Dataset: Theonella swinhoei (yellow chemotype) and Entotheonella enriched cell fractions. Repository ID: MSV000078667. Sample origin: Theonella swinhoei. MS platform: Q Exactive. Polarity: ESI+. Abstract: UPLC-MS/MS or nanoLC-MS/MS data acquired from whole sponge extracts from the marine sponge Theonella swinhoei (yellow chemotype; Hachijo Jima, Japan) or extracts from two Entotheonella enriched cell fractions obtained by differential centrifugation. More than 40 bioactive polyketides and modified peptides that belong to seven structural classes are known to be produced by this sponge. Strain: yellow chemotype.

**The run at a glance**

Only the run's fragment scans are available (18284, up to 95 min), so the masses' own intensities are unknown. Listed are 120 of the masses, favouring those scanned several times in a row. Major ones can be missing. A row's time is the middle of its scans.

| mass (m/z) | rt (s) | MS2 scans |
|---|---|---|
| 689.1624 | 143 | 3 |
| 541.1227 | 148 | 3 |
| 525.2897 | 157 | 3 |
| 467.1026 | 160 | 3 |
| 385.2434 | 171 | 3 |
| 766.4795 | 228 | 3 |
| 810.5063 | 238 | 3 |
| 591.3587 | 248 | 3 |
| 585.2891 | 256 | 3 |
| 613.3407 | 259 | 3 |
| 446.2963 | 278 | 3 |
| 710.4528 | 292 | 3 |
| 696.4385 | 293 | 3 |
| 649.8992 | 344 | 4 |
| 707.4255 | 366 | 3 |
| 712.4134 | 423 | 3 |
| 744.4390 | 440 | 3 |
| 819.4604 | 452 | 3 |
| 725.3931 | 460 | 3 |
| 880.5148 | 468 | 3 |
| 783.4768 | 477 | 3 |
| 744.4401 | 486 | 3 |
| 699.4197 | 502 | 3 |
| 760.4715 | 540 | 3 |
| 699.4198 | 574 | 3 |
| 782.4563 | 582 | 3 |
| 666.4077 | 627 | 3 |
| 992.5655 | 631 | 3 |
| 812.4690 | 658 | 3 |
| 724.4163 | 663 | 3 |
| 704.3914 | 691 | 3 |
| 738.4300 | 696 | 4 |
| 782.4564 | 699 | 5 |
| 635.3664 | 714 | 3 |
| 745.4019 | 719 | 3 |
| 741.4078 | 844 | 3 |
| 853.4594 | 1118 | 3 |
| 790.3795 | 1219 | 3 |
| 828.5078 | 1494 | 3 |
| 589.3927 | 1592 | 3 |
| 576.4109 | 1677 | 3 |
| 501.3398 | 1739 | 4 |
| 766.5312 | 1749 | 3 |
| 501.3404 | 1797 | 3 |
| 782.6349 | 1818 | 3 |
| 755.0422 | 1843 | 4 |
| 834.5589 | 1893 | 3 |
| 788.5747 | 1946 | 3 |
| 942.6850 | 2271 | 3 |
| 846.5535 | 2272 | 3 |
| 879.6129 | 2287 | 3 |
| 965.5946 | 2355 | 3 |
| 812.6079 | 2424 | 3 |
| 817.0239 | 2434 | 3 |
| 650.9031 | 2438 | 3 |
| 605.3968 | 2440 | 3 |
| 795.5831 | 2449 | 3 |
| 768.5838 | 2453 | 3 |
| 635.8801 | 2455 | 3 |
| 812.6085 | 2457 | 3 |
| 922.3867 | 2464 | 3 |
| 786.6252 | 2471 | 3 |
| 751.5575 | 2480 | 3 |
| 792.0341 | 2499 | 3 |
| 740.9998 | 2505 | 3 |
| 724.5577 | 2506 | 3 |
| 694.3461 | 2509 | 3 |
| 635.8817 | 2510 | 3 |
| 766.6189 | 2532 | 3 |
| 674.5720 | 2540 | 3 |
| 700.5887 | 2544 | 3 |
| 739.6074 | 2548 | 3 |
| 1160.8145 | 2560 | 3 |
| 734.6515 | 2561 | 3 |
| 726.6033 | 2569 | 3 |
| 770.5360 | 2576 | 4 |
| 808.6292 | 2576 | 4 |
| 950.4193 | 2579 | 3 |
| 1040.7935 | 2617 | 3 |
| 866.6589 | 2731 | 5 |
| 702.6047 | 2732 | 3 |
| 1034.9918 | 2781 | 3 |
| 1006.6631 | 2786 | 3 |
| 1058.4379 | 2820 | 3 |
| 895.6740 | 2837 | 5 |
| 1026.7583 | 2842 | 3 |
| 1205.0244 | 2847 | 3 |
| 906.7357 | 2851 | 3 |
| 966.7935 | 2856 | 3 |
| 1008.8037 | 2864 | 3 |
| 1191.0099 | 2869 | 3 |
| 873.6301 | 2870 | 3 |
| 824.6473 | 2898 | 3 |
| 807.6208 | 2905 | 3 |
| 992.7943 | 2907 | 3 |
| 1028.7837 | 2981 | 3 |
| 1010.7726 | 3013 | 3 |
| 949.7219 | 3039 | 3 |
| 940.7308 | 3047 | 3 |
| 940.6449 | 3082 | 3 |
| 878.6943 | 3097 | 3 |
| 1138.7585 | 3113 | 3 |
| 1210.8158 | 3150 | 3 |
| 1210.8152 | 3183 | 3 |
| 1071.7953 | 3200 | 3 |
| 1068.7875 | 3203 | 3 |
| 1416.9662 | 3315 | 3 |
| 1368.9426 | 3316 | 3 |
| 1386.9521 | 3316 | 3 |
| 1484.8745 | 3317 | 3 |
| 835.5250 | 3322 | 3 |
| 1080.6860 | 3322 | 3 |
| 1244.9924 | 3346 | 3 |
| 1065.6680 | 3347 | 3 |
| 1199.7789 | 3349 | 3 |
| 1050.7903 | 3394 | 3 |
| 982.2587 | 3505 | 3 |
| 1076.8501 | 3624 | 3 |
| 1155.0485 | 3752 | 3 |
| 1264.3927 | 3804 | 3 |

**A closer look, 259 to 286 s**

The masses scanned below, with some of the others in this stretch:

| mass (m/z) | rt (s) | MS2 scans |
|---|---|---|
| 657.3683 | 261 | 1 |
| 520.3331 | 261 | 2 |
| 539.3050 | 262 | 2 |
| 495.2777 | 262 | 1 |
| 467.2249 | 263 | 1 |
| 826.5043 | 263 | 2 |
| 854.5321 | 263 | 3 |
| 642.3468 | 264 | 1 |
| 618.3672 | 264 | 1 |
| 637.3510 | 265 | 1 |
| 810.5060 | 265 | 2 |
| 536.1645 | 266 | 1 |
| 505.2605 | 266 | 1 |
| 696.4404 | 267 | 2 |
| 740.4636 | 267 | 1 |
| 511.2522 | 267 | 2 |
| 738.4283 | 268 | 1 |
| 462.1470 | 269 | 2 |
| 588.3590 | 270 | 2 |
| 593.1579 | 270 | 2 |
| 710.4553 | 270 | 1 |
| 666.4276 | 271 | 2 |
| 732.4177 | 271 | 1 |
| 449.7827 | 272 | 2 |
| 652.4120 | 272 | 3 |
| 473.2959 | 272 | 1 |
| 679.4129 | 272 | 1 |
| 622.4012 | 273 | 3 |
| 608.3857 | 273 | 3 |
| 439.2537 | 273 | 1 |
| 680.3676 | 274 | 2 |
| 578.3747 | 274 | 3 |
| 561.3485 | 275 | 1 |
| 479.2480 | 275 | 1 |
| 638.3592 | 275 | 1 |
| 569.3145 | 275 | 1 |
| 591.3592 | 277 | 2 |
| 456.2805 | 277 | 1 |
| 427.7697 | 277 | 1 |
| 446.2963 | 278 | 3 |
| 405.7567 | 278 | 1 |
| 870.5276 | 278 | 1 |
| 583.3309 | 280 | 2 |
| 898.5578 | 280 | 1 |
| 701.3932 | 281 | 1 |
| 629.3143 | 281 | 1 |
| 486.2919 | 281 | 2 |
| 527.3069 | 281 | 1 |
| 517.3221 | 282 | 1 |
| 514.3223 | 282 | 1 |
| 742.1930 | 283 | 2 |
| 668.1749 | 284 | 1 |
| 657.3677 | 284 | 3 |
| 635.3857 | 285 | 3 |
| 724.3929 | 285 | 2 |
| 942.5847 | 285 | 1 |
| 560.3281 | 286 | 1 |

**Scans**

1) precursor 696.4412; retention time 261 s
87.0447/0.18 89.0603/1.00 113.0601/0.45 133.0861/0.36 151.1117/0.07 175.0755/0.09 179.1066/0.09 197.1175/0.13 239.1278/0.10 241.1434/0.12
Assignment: [M+NH4]+ of C30H62O16, probably HO-PEG15-OH, OCCOCCOCCOCCOCCOCCOCCOCCOCCOCCOCCOCCOCCOCCOCCO.
Annotated peaks:
  87.0447 C4H7O2+
  89.0603 C4H9O2+ (piece *CCOCCO)
  113.0601 C6H9O2+
  151.1117 C10H15O+
  175.0755 C11H11O2+
  179.1066 C11H15O2+
  197.1175 C11H17O3+
  239.1278 C13H19O4+
  241.1434 C13H21O4+
Candidates for C30H62O16 [M+NH4]+, with the chance of each:
  HO-PEG15-OH, OCCOCCOCCOCCOCCOCCOCCOCCOCCOCCOCCOCCOCCOCCOCCO: 0.80
  other: 0.20

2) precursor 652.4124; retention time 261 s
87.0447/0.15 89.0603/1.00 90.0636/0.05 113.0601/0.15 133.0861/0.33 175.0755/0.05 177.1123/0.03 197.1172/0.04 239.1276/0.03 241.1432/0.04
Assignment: [M+NH4]+ of C28H58O15; best candidate, uncertain: HO-PEG14-OH, OCCOCCOCCOCCOCCOCCOCCOCCOCCOCCOCCOCCOCCOCCO.
Annotated peaks:
  87.0447 C4H7O2+
  89.0603 C4H9O2+
  113.0601 C6H9O2+
  175.0755 C11H11O2+
  197.1172 C11H17O3+
  241.1432 C13H21O4+
Candidates for C28H58O15 [M+NH4]+, with the chance of each:
  HO-PEG14-OH, OCCOCCOCCOCCOCCOCCOCCOCCOCCOCCOCCOCCOCCOCCO: 0.62
  other: 0.38

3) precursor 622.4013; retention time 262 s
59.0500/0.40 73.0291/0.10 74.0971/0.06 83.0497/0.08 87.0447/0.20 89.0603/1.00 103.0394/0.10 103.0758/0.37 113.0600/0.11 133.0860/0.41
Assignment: [M+NH4]+ of C27H56O14; best candidate, uncertain: COCCOCCOCCOCCOCCOCCOCCOCCOCCOCCOCCOCCOCCO. Likely class: Organooxygen compounds.
Annotated peaks:
  59.0500 C3H7O+
  73.0291 C3H5O2+
  83.0497 C5H7O+
  87.0447 C4H7O2+
  89.0603 C4H9O2+
  103.0394 C4H7O3+
  103.0758 C5H11O2+
  113.0600 C6H9O2+
Candidates for C27H56O14 [M+NH4]+, with the chance of each:
  COCCOCCOCCOCCOCCOCCOCCOCCOCCOCCOCCOCCOCCO: 0.62
  other: 0.38

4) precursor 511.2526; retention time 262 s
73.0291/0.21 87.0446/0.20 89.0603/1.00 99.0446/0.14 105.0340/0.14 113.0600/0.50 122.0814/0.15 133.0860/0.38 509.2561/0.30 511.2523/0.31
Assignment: C21H44KO11+; most likely C21H44O11 as [M+K]+. No structure assigned. This ion alone may not settle the call.
Annotated peaks:
  73.0291 C3H5O2+
  87.0446 C4H7O2+
  89.0603 C4H9O2+
  99.0446 C5H7O2+
  105.0340 C7H5O+
  113.0600 C6H9O2+
  511.2523 C21H44KO11+ precursor

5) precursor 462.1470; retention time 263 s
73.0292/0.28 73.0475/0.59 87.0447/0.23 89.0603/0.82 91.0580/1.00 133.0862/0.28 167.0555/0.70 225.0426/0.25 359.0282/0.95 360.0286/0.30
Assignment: Reads as siloxane background ion.

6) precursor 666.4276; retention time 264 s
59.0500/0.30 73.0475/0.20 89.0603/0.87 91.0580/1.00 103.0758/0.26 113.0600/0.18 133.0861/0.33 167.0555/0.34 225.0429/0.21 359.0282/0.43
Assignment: By mass alone: 89.0603 C4H9O2+, 59.0500 C3H7O+. Commonly read as 89.0603 (polyethylene glycol unit), though other structures fit.

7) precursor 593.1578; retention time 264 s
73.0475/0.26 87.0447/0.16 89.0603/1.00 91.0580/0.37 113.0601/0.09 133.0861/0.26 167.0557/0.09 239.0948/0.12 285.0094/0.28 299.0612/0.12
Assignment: By mass alone: 89.0603 C4H9O2+, 87.0447 C4H7O2+. Commonly read as 89.0603 (polyethylene glycol unit), though other structures fit.

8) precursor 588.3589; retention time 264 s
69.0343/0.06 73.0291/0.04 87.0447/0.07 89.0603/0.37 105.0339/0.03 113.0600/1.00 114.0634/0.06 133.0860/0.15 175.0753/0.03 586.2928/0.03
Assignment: C26H54NO13+; most likely C26H50O13 as [M+NH4]+. No structure assigned.
Annotated peaks:
  69.0343 C4H5O+
  73.0291 C3H5O2+
  87.0447 C4H7O2+
  89.0603 C4H9O2+
  113.0600 C6H9O2+
Candidates for C26H50O13 [M+NH4]+, with the chance of each:
  C=C(C)C(=O)OCCOCCOCCOCCOCCOCCOCCOCCOCCOCCOCCO: 0.60
  other: 0.40

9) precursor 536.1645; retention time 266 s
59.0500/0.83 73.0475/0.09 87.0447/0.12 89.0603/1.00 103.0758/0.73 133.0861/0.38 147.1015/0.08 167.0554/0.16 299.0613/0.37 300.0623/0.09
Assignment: Reads as siloxane background ion. A better scan would help confirm this.

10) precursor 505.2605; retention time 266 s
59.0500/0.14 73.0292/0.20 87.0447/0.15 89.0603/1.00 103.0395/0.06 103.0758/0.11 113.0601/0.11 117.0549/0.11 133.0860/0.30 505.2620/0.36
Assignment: Candidate ion formulas, none certain: C28H41O6S+, score 0.11; C22H42NaO11+, score 0.09. By mass alone: 117.0549 C5H9O3+, 89.0603 C4H9O2+, 87.0447 C4H7O2+, 73.0292 C3H5O2+, 59.0500 C3H7O+. Commonly read as 89.0603 (polyethylene glycol unit), though other structures fit.

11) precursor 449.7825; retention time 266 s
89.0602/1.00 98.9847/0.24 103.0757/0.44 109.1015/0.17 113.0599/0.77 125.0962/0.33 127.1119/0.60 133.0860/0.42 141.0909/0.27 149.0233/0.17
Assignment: By mass alone: 89.0602 C4H9O2+. Commonly read as 89.0602 (polyethylene glycol unit), though other structures fit.

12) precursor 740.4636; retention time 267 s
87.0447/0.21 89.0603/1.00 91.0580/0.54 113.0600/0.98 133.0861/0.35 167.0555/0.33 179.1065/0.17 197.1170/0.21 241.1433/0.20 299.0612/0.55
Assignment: By mass alone: 89.0603 C4H9O2+, 87.0447 C4H7O2+. Commonly read as 89.0603 (polyethylene glycol unit), though other structures fit.

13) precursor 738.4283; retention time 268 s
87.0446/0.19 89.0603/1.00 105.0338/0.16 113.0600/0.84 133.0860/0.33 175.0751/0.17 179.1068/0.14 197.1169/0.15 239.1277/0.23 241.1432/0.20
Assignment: Candidate ion formulas, none certain: C35H64NO15+, score 0.23. By mass alone: 89.0603 C4H9O2+, 87.0446 C4H7O2+. Commonly read as 89.0603 (polyethylene glycol unit), though other structures fit.

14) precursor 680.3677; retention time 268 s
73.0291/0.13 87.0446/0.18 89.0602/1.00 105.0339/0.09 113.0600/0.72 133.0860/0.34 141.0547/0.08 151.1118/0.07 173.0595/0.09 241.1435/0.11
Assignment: Best ion formula, uncertain: C31H50N7O10+. The call may need more than this one scan.
Annotated peaks:
  73.0291 C3H5O2+
  87.0446 C4H7O2+
  89.0602 C4H9O2+
  105.0339 C7H5O+
  113.0600 C6H9O2+
  141.0547 C7H9O3+
  151.1118 C10H15O+

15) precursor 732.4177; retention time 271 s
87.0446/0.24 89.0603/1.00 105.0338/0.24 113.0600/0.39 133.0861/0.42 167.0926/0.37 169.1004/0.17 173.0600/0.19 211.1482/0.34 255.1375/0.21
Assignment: Candidate ion formulas, none certain: C36H62NO14+, score 0.13. By mass alone: 89.0603 C4H9O2+, 87.0446 C4H7O2+. Commonly read as 89.0603 (polyethylene glycol unit), though other structures fit.

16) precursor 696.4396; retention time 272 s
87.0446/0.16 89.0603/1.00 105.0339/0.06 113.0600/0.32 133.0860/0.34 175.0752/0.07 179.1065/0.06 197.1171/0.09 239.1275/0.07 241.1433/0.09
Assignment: [M+NH4]+ of C30H62O16, probably HO-PEG15-OH, OCCOCCOCCOCCOCCOCCOCCOCCOCCOCCOCCOCCOCCOCCOCCO. Likely class: Organooxygen compounds.
Annotated peaks:
  87.0446 C4H7O2+
  89.0603 C4H9O2+ (piece *CCOCCO)
  105.0339 C7H5O+
  113.0600 C6H9O2+
  175.0752 C11H11O2+
  179.1065 C11H15O2+
  197.1171 C11H17O3+
  239.1275 C13H19O4+
  241.1433 C13H21O4+
Candidates for C30H62O16 [M+NH4]+, with the chance of each:
  HO-PEG15-OH, OCCOCCOCCOCCOCCOCCOCCOCCOCCOCCOCCOCCOCCOCCOCCO: 0.70
  other: 0.30

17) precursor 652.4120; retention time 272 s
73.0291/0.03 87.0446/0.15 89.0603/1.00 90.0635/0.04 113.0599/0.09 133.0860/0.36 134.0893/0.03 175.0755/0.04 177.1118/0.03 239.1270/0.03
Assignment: [M+NH4]+ of C28H58O15; best candidate, uncertain: HO-PEG14-OH, OCCOCCOCCOCCOCCOCCOCCOCCOCCOCCOCCOCCOCCOCCO.
Annotated peaks:
  87.0446 C4H7O2+
  89.0603 C4H9O2+
  113.0599 C6H9O2+
Candidates for C28H58O15 [M+NH4]+, with the chance of each:
  HO-PEG14-OH, OCCOCCOCCOCCOCCOCCOCCOCCOCCOCCOCCOCCOCCOCCO: 0.62
  other: 0.38

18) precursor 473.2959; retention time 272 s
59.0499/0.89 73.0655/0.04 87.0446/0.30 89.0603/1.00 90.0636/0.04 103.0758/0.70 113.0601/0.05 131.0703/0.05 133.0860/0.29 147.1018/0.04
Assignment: [M+H]+ of C21H44O11; best candidate, uncertain: COCCOCCOCCOCCOCCOCCOCCOCCOCCOCCO.
Annotated peaks:
  59.0499 C3H7O+
  87.0446 C4H7O2+
  89.0603 C4H9O2+
  103.0758 C5H11O2+
  113.0601 C6H9O2+
  131.0703 C6H11O3+
  147.1018 C7H15O3+
Candidates for C21H44O11 [M+H]+, with the chance of each:
  COCCOCCOCCOCCOCCOCCOCCOCCOCCOCCO: 0.53
  other: 0.47

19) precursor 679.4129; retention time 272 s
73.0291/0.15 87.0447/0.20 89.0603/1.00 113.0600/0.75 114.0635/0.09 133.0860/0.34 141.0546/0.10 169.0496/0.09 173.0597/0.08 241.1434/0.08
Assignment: [M+H]+ of C30H62O16; best candidate, uncertain: HO-PEG15-OH, OCCOCCOCCOCCOCCOCCOCCOCCOCCOCCOCCOCCOCCOCCOCCO. This ion alone may not settle the call.
Annotated peaks:
  73.0291 C3H5O2+
  87.0447 C4H7O2+
  89.0603 C4H9O2+
  113.0600 C6H9O2+
  141.0546 C7H9O3+
  169.0496 C8H9O4+
  241.1434 C13H21O4+

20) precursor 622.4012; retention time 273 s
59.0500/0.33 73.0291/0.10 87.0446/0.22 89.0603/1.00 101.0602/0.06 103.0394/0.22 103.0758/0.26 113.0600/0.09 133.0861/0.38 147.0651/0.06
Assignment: [M+NH4]+ of C27H56O14; best candidate, uncertain: COCCOCCOCCOCCOCCOCCOCCOCCOCCOCCOCCOCCOCCO.
Annotated peaks:
  59.0500 C3H7O+
  73.0291 C3H5O2+
  87.0446 C4H7O2+
  89.0603 C4H9O2+
  101.0602 C5H9O2+
  103.0394 C4H7O3+
  103.0758 C5H11O2+
  113.0600 C6H9O2+
  147.0651 C6H11O4+
Candidates for C27H56O14 [M+NH4]+, with the chance of each:
  COCCOCCOCCOCCOCCOCCOCCOCCOCCOCCOCCOCCOCCO: 0.62
  other: 0.38

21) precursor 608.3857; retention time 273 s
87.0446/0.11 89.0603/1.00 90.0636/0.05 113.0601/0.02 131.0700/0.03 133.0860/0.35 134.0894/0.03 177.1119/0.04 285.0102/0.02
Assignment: C26H54O14, [M+NH4]+: HO-PEG13-OH or an isomer (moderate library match). C(COCCOCCOCCOCCOCCOCCO)OCCOCCOCCOCCOCCOCCO.
Annotated peaks:
  87.0446 C4H7O2+
  89.0603 C4H9O2+
  177.1119 C8H17O4+

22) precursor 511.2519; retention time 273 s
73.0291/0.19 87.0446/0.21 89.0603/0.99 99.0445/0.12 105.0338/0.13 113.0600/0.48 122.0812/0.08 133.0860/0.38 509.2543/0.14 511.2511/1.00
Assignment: C21H44KO11+; most likely C21H44O11 as [M+K]+. No structure assigned. This ion alone may not settle the call.
Annotated peaks:
  73.0291 C3H5O2+
  87.0446 C4H7O2+
  89.0603 C4H9O2+
  99.0445 C5H7O2+
  105.0338 C7H5O+
  113.0600 C6H9O2+
  511.2511 C21H44KO11+ precursor

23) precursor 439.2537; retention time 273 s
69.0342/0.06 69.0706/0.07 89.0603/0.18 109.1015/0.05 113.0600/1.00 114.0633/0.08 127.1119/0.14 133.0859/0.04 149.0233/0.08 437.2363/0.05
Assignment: [M+H]+ of C20H38O10; a weak lead is C=C(C)C(=O)OCCOCCOCCOCCOCCOCCOCCOCCO or something close to it.
Annotated peaks:
  69.0342 C4H5O+
  69.0706 C5H9+
  89.0603 C4H9O2+
  109.1015 C8H13+
  113.0600 C6H9O2+
  127.1119 C8H15O+
Candidates for C20H38O10 [M+H]+, with the chance of each:
  C=C(C)C(=O)OCCOCCOCCOCCOCCOCCOCCOCCO: 0.37
  other: 0.63

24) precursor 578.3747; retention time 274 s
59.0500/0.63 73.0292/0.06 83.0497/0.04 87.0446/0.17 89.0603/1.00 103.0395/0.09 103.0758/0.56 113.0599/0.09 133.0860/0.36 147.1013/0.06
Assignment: C25H56NO13+; most likely C25H52O13 as [M+NH4]+. No structure assigned.
Annotated peaks:
  59.0500 C3H7O+
  73.0292 C3H5O2+
  87.0446 C4H7O2+
  89.0603 C4H9O2+
  103.0395 C4H7O3+
  103.0758 C5H11O2+
  113.0599 C6H9O2+
  147.1013 C7H15O3+
Candidates for C25H52O13 [M+NH4]+, with the chance of each:
  COCCOCCOCCOCCOCCOCCOCCOCCOCCOCCOCCOCCO: 0.37
  other: 0.63

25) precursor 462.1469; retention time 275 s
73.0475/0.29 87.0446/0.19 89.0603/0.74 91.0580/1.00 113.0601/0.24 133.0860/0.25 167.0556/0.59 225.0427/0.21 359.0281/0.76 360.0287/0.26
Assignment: Reads as siloxane background ion.

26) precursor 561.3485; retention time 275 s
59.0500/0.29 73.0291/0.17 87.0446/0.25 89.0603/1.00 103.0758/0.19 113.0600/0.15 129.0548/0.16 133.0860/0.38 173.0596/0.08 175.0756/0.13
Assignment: [M+H]+ of C25H52O13; best candidate, uncertain: COCCOCCOCCOCCOCCOCCOCCOCCOCCOCCOCCOCCO.
Annotated peaks:
  59.0500 C3H7O+
  73.0291 C3H5O2+
  87.0446 C4H7O2+
  89.0603 C4H9O2+
  103.0758 C5H11O2+
  113.0600 C6H9O2+
  129.0548 C6H9O3+
  175.0756 C11H11O2+
Candidates for C25H52O13 [M+H]+, with the chance of each:
  COCCOCCOCCOCCOCCOCCOCCOCCOCCOCCOCCOCCO: 0.50
  other: 0.50

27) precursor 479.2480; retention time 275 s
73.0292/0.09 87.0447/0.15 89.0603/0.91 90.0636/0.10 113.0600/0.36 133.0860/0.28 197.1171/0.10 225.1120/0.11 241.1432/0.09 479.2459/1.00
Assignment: Candidate ion formulas, none certain: C22H39O11+, score 0.40. By mass alone: 89.0603 C4H9O2+, 87.0447 C4H7O2+, 73.0292 C3H5O2+. Commonly read as 89.0603 (polyethylene glycol unit), though other structures fit.

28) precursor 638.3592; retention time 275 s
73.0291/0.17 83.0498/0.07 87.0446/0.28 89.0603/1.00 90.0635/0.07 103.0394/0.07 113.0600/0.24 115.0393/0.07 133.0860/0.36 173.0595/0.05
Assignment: By mass alone: 103.0394 C4H7O3+, 89.0603 C4H9O2+, 87.0446 C4H7O2+, 73.0291 C3H5O2+. Commonly read as 89.0603 (polyethylene glycol unit), though other structures fit.

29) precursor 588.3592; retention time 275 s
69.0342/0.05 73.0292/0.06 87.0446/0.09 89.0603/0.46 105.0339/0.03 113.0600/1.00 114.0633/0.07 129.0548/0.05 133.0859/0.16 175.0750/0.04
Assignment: C26H54NO13+; most likely C26H50O13 as [M+NH4]+. No structure assigned.
Annotated peaks:
  69.0342 C4H5O+
  73.0292 C3H5O2+
  87.0446 C4H7O2+
  89.0603 C4H9O2+
  113.0600 C6H9O2+
  129.0548 C6H9O3+
Candidates for C26H50O13 [M+NH4]+, with the chance of each:
  C=C(C)C(=O)OCCOCCOCCOCCOCCOCCOCCOCCOCCOCCOCCO: 0.60
  other: 0.40

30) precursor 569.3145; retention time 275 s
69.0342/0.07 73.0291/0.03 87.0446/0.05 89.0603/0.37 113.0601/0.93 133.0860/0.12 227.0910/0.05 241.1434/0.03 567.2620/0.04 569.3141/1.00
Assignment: [M+Na]+ of C24H50O13, probably dodecaethylene glycol, OCCOCCOCCOCCOCCOCCOCCOCCOCCOCCOCCOCCO. This ion alone may not settle the call.
Annotated peaks:
  69.0342 C4H5O+
  87.0446 C4H7O2+
  89.0603 C4H9O2+ (piece *CCOCCO)
  113.0601 C6H9O2+
  569.3141 C24H50NaO13+ precursor

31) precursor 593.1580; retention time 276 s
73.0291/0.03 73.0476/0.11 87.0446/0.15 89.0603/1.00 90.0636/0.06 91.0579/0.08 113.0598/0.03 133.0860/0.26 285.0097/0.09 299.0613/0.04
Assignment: By mass alone: 89.0603 C4H9O2+, 87.0446 C4H7O2+. Commonly read as 89.0603 (polyethylene glycol unit), though other structures fit.

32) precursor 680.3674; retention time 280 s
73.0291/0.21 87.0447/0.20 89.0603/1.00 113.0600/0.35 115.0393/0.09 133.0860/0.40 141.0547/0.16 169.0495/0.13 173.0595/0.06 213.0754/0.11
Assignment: Best ion formula, uncertain: C31H50N7O10+. The call may need more than this one scan.
Annotated peaks:
  73.0291 C3H5O2+
  87.0447 C4H7O2+
  89.0603 C4H9O2+
  113.0600 C6H9O2+
  115.0393 C5H7O3+
  141.0547 C7H9O3+
  169.0495 C8H9O4+

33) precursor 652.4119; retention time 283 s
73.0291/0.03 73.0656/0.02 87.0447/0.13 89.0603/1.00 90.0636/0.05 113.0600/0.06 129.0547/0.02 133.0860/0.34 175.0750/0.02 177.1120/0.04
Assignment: Level 3: C28H58O15 | [M+NH4]+ | HO-PEG14-OH or isomer | C(O)COCCOCCOCCOCCOCCOCCOCCOCCOCCOCCOCCOCCOCCO.
Annotated peaks:
  73.0656 C4H9O+
  87.0447 C4H7O2+
  89.0603 C4H9O2+
  177.1120 C8H17O4+

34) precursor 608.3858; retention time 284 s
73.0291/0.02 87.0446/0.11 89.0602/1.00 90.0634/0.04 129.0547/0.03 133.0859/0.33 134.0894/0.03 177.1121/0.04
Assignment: [M+NH4]+ of C26H54O14. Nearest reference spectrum HO-PEG13-OH, OCCOCCOCCOCCOCCOCCOCCOCCOCCOCCOCCOCCOCCO; the fit is partial, so an isomer is as likely.
Annotated peaks:
  87.0446 C4H7O2+
  89.0602 C4H9O2+
  177.1121 C8H17O4+

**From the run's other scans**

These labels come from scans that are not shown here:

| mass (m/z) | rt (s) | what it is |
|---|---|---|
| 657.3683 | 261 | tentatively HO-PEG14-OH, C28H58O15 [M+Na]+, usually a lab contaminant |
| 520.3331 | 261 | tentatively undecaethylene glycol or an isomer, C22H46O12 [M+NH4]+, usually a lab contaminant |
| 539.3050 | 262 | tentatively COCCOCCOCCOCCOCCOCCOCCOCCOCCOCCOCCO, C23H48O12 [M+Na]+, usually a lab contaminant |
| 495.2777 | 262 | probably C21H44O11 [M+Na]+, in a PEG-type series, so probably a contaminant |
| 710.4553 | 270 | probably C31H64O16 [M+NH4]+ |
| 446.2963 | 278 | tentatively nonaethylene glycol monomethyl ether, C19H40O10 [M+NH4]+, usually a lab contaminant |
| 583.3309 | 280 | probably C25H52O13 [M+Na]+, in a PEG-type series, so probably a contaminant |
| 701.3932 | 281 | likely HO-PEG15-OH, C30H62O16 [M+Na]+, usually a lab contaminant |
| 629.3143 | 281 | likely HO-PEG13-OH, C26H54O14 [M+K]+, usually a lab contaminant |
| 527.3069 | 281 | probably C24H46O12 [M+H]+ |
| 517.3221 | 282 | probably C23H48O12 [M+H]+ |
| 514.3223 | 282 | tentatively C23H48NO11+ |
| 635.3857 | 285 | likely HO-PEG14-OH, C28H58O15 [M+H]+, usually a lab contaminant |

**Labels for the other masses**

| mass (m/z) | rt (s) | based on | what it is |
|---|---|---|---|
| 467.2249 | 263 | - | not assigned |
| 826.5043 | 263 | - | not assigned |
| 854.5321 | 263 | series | probably a PEG-type polymer or detergent, one of a series 44.026 Da apart in neutral mass |
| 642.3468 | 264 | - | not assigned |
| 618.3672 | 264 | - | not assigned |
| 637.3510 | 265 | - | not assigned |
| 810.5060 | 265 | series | probably a PEG-type polymer or detergent, one of a series 44.026 Da apart in neutral mass |
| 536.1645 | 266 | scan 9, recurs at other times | probably a siloxane background ion (perhaps background, or a peak's tail) |
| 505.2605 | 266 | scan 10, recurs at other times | not assigned (perhaps background, or a peak's tail) |
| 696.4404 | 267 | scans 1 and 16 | likely HO-PEG15-OH, C30H62O16 [M+NH4]+, usually a lab contaminant |
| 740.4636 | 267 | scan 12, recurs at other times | not assigned (perhaps background, or a peak's tail) |
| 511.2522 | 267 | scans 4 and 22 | probably C21H44O11 [M+K]+ |
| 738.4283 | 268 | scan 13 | not assigned |
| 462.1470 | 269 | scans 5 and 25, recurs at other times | probably a siloxane background ion (perhaps background, or a peak's tail) |
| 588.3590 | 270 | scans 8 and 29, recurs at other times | probably C26H50O13 [M+NH4]+ (perhaps background, or a peak's tail) |
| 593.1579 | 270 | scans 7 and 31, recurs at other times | not assigned (perhaps background, or a peak's tail) |
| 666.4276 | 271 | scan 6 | not assigned |
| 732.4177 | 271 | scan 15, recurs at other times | not assigned (perhaps background, or a peak's tail) |
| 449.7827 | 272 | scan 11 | not assigned |
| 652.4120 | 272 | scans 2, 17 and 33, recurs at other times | tentatively HO-PEG14-OH, C28H58O15 [M+NH4]+, usually a lab contaminant (perhaps background, or a peak's tail) |
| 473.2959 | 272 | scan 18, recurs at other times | tentatively COCCOCCOCCOCCOCCOCCOCCOCCOCCOCCO, C21H44O11 [M+H]+, usually a lab contaminant (perhaps background, or a peak's tail) |
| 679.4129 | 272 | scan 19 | tentatively HO-PEG15-OH, C30H62O16 [M+H]+, usually a lab contaminant |
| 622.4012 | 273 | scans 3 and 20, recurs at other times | tentatively COCCOCCOCCOCCOCCOCCOCCOCCOCCOCCOCCOCCOCCO, C27H56O14 [M+NH4]+, usually a lab contaminant (perhaps background, or a peak's tail) |
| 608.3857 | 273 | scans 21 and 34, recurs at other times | tentatively HO-PEG13-OH or an isomer, C26H54O14 [M+NH4]+, usually a lab contaminant (perhaps background, or a peak's tail) |
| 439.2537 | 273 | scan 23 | tentatively C=C(C)C(=O)OCCOCCOCCOCCOCCOCCOCCOCCO or an isomer, C20H38O10 [M+H]+, usually a lab contaminant |
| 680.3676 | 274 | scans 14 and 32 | tentatively C31H50N7O10+ |
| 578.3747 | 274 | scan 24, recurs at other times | probably C25H52O13 [M+NH4]+ (perhaps background, or a peak's tail) |
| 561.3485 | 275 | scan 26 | tentatively COCCOCCOCCOCCOCCOCCOCCOCCOCCOCCOCCOCCO, C25H52O13 [M+H]+, usually a lab contaminant |
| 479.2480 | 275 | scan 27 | not assigned |
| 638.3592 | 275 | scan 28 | not assigned |
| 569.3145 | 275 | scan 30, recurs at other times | likely dodecaethylene glycol, C24H50O13 [M+Na]+, usually a lab contaminant (perhaps background, or a peak's tail) |
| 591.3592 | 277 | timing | probably [M+H]+ of the molecule that gives 629.3143 (likely HO-PEG13-OH), usually a lab contaminant |
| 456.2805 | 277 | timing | probably [M+NH4]+ of the molecule that gives 439.2537 (tentatively C=C(C)C(=O)OCCOCCOCCOCCOCCOCCOCCOCCO or an isomer), usually a lab contaminant |
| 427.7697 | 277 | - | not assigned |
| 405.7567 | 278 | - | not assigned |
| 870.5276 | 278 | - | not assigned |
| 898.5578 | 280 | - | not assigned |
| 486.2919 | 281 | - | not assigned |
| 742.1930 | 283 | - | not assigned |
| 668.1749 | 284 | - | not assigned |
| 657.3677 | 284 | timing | probably [M+Na]+ of the molecule that gives 635.3857 (likely HO-PEG14-OH), usually a lab contaminant |
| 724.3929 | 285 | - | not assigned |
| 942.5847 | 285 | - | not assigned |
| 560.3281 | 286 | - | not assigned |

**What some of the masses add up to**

- At 273 s, 2 masses probably come from one molecule, tentatively C=C(C)C(=O)OCCOCCOCCOCCOCCOCCOCCOCCO or an isomer (C20H38O10), usually a lab contaminant: 439.2537 [M+H]+ and 456.2805 [M+NH4]+.
- At 281 s, 2 masses probably come from one molecule, likely HO-PEG13-OH (C26H54O14), usually a lab contaminant: 629.3143 [M+K]+ and 591.3592 [M+H]+.
- At 285 s, 2 masses probably come from one molecule, likely HO-PEG14-OH (C28H58O15), usually a lab contaminant: 635.3857 [M+H]+ and 657.3677 [M+Na]+.